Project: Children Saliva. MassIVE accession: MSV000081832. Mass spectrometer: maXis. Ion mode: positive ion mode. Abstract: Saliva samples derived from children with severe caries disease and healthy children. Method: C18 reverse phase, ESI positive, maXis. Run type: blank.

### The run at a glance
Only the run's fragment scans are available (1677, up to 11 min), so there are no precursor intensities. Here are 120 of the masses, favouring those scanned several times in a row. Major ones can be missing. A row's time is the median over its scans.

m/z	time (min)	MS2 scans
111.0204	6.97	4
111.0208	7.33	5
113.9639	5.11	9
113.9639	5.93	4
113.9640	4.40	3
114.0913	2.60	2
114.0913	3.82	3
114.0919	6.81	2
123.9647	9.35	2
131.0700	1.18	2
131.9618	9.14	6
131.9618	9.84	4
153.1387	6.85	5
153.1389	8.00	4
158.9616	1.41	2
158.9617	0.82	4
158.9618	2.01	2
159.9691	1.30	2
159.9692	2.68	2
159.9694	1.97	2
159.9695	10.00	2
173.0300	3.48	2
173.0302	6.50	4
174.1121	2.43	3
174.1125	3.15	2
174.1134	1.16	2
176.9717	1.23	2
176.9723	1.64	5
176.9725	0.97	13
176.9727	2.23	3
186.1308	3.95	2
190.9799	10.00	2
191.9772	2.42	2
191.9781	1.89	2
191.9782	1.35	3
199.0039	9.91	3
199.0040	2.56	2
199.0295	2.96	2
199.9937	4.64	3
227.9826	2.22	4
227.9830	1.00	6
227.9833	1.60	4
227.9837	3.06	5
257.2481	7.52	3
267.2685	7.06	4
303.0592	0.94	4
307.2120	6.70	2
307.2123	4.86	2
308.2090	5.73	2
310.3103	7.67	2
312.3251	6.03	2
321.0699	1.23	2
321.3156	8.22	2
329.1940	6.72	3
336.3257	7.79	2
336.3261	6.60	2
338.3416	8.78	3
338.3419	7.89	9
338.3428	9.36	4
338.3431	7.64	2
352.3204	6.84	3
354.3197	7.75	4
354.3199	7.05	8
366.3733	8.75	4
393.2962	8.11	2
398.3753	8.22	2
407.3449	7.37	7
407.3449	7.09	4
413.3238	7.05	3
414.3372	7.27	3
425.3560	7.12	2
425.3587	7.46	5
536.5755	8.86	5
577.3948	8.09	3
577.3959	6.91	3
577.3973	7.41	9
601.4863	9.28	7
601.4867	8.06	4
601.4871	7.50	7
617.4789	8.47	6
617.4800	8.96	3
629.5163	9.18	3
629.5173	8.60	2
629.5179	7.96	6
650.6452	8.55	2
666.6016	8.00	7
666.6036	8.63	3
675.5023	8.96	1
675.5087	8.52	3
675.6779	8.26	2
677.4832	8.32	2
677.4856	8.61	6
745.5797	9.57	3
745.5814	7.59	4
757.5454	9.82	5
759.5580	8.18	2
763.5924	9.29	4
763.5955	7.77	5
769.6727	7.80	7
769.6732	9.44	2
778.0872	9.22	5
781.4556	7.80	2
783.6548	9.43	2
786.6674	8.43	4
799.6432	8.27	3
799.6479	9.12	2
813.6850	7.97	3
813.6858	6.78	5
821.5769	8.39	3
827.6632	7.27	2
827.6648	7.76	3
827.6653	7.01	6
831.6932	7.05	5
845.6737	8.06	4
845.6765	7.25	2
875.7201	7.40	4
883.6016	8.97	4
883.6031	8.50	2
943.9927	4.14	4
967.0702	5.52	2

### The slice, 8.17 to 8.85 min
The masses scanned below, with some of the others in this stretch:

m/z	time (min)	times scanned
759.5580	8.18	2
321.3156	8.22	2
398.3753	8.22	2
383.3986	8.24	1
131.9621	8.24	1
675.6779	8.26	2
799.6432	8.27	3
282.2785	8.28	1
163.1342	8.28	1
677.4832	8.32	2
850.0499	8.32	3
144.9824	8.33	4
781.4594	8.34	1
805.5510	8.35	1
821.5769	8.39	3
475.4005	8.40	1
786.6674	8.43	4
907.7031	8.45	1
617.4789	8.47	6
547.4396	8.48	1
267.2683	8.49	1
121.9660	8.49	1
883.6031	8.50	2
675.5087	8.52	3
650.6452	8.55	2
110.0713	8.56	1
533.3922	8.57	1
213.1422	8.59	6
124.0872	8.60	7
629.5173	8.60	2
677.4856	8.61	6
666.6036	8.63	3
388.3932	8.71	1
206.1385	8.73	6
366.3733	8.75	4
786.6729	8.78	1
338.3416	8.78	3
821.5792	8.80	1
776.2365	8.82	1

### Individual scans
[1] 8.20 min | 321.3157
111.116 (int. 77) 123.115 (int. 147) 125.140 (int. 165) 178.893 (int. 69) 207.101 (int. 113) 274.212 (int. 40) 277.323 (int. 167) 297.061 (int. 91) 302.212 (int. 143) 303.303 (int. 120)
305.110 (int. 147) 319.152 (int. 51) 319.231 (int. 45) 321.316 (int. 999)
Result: Ion formula C22H41O+; adduct and structure open. This scan alone may not settle the call.

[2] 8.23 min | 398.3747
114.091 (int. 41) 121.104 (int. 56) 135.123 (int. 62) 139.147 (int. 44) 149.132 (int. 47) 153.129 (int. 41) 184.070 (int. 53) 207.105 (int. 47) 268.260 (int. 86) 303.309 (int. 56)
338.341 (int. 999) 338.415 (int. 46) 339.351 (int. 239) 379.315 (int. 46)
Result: Formula candidates: C23H48N3O2+ 0.24. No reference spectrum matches.

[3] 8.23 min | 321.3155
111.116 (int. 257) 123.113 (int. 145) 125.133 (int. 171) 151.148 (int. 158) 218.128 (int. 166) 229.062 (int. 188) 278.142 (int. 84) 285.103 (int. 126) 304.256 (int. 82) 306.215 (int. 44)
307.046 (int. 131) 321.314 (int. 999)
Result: Ion formula C22H41O+; adduct and structure open.

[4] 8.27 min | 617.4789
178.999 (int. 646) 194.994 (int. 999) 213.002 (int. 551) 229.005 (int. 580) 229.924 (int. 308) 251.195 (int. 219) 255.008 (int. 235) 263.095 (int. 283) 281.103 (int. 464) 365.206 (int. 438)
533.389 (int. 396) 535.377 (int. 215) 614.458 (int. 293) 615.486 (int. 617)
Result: Best ion formula, uncertain: C38H65O6+. Much of the strong signal is not assigned to this ion.

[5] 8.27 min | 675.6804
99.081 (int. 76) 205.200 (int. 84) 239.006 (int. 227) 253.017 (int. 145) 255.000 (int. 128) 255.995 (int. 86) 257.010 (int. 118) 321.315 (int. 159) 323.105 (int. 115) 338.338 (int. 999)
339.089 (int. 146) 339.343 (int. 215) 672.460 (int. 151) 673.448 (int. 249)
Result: Best ion formula, uncertain: C44H87N2O2+. This scan alone may not settle the call. Much of the strong signal is not assigned to this ion.

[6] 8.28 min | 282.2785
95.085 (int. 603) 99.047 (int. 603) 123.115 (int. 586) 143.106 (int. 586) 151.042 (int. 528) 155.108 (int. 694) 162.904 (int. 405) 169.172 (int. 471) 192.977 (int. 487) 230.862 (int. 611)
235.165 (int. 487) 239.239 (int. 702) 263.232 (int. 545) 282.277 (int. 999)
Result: Ion formula C18H36NO+; adduct and structure open. This scan alone may not settle the call. Much of the strong signal is not assigned to this ion.

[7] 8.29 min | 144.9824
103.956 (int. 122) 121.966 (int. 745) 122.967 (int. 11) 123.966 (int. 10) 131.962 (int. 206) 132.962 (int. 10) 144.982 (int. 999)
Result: Best ion formula, uncertain: C2H7ClO3P+. This scan alone may not settle the call. Much of the strong signal is not assigned to this ion.

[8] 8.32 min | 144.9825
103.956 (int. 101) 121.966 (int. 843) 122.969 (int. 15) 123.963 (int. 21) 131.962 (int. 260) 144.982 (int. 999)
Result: Best ion formula, uncertain: C2H7ClO3P+. This scan alone may not settle the call. Much of the strong signal is not assigned to this ion.

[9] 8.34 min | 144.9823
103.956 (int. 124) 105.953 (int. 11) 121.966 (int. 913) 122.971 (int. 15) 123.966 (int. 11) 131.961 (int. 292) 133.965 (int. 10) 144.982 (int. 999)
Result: Best ion formula, uncertain: C2H7ClO3P+. This scan alone may not settle the call. Much of the strong signal is not assigned to this ion.

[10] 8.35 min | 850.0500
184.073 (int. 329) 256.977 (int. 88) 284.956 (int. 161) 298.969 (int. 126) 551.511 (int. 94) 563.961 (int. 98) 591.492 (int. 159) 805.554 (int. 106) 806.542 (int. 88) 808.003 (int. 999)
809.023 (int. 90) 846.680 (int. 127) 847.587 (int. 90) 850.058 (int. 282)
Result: Precursor loses C3H6 to 808.003. No formula scored well. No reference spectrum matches.

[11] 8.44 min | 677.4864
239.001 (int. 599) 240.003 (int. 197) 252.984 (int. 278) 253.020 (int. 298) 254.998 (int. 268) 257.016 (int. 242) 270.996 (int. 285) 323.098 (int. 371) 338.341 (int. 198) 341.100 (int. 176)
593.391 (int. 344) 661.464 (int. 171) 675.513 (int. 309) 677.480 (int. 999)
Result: Formula candidates: C35H70N2O8P+ 0.39. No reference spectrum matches.

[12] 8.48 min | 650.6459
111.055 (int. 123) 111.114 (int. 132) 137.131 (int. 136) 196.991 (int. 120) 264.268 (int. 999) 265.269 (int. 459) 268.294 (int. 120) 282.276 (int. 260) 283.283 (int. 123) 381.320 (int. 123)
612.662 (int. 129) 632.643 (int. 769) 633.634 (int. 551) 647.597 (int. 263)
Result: Probably Cer 42:1;O2, C42H83NO3, as [M+H]+. Much of the strong signal is not assigned to this ion.

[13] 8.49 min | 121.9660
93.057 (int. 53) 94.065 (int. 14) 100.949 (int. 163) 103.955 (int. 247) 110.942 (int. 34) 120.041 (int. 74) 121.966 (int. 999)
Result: Precursor loses H2O to 103.955. No formula scored well. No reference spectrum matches.

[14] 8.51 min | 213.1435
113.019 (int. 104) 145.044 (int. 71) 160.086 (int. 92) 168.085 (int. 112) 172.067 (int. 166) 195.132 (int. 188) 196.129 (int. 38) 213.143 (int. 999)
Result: Precursor loses H2O to 195.132, C2H7N to 168.085. No formula scored well. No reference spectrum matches.

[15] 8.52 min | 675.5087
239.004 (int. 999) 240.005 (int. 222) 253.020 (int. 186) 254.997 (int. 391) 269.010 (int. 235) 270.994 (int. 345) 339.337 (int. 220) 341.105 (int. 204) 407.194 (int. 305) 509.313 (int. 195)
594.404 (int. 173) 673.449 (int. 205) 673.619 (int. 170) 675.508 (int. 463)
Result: Formula candidates: C36H72N2O7P+ 0.12. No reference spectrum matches.

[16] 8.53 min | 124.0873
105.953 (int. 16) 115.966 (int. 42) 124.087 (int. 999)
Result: Best ion formula, uncertain: C6H10N3+. This scan alone may not settle the call.

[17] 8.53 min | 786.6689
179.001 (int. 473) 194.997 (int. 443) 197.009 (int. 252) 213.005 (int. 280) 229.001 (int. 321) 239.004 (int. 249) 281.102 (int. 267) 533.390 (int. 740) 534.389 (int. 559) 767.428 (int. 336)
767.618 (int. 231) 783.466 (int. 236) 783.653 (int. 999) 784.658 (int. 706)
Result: No formula scored well. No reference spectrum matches.

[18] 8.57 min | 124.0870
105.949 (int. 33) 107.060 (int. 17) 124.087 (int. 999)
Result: Ion formula C6H10N3+; adduct and structure open. This scan alone may not settle the call.

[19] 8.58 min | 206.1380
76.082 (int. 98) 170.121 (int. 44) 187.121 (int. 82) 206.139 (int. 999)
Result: Best ion formula, uncertain: C9H20NO4+. This scan alone may not settle the call.

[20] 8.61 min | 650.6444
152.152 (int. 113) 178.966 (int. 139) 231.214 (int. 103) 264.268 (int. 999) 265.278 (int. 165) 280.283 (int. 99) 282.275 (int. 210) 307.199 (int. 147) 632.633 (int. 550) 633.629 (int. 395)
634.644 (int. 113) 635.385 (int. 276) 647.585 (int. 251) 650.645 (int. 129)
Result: C42H84NO3+; most likely C42H83NO3 as [M+H]+. No structure assigned.

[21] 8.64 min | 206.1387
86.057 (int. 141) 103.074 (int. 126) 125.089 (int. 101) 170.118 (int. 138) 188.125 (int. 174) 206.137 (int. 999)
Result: C9H20NO4+; most likely C9H19NO4 as [M+H]+. No structure assigned.

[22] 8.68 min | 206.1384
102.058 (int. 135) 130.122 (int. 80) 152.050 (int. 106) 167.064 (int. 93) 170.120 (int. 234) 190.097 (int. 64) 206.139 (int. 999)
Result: Best ion formula, uncertain: C9H20NO4+.

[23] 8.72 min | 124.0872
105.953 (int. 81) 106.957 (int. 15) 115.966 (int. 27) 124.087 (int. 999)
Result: Best ion formula, uncertain: C6H10N3+. This scan alone may not settle the call.

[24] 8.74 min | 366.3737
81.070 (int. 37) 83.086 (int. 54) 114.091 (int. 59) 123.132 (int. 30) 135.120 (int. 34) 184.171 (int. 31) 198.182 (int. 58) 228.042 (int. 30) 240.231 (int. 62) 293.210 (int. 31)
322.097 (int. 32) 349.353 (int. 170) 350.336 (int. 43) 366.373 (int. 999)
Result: Best ion formula, uncertain: C24H48NO+.

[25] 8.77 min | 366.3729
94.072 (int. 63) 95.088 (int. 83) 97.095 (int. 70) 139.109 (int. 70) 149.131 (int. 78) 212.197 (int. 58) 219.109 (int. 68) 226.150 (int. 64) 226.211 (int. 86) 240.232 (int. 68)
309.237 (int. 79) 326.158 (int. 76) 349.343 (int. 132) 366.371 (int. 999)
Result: Best ion formula, uncertain: C24H48NO+.

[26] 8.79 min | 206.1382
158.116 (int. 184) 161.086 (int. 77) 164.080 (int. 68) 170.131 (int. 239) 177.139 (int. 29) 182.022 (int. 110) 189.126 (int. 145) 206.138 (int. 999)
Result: Ion formula C9H20NO4+; adduct and structure open. This scan alone may not settle the call.

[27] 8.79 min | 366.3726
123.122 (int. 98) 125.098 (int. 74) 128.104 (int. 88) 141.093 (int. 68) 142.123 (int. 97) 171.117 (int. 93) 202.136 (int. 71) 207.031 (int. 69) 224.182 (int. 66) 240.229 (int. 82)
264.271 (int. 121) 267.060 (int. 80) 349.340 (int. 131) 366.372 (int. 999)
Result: Best ion formula, uncertain: C24H48NO+. This scan alone may not settle the call.

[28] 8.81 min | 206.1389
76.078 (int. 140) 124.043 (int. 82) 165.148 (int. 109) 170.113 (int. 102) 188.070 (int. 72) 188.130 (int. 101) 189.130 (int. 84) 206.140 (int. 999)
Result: Ion formula C9H20NO4+; adduct and structure open.

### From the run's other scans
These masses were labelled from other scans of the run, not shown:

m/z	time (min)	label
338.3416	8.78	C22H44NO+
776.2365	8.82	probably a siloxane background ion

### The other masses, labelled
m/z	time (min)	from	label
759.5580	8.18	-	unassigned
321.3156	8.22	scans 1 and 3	probably C22H41O+
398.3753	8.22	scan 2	unassigned
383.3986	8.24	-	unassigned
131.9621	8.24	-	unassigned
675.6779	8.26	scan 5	tentatively C44H87N2O2+ (the spectrum may be mixed)
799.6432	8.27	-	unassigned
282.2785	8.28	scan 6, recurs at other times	probably C18H36NO+ (the spectrum may be mixed) (perhaps background, or a peak's tail)
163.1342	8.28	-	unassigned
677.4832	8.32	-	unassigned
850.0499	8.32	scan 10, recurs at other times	unassigned (perhaps background, or a peak's tail)
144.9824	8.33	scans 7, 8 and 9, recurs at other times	tentatively C2H7ClO3P+ (the spectrum may be mixed) (perhaps background, or a peak's tail)
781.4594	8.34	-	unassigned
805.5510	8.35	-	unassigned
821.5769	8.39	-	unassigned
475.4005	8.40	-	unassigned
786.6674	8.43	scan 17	unassigned
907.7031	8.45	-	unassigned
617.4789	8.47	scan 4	tentatively C38H65O6+ (the spectrum may be mixed)
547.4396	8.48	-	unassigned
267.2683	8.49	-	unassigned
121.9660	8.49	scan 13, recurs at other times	unassigned (perhaps background, or a peak's tail)
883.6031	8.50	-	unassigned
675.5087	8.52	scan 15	unassigned
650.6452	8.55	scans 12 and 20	likely Cer 42:1;O2, C42H83NO3 [M+H]+ (the spectrum may be mixed)
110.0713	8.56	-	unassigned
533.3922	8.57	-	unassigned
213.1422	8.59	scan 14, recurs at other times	unassigned (perhaps background, or a peak's tail)
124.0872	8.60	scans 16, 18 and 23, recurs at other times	tentatively C6H10N3+ (perhaps background, or a peak's tail)
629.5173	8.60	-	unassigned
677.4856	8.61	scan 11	unassigned
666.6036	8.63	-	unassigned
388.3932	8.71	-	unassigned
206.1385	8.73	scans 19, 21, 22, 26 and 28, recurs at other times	probably C9H19NO4 [M+H]+ (perhaps background, or a peak's tail)
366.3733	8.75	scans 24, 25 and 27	tentatively C24H48NO+
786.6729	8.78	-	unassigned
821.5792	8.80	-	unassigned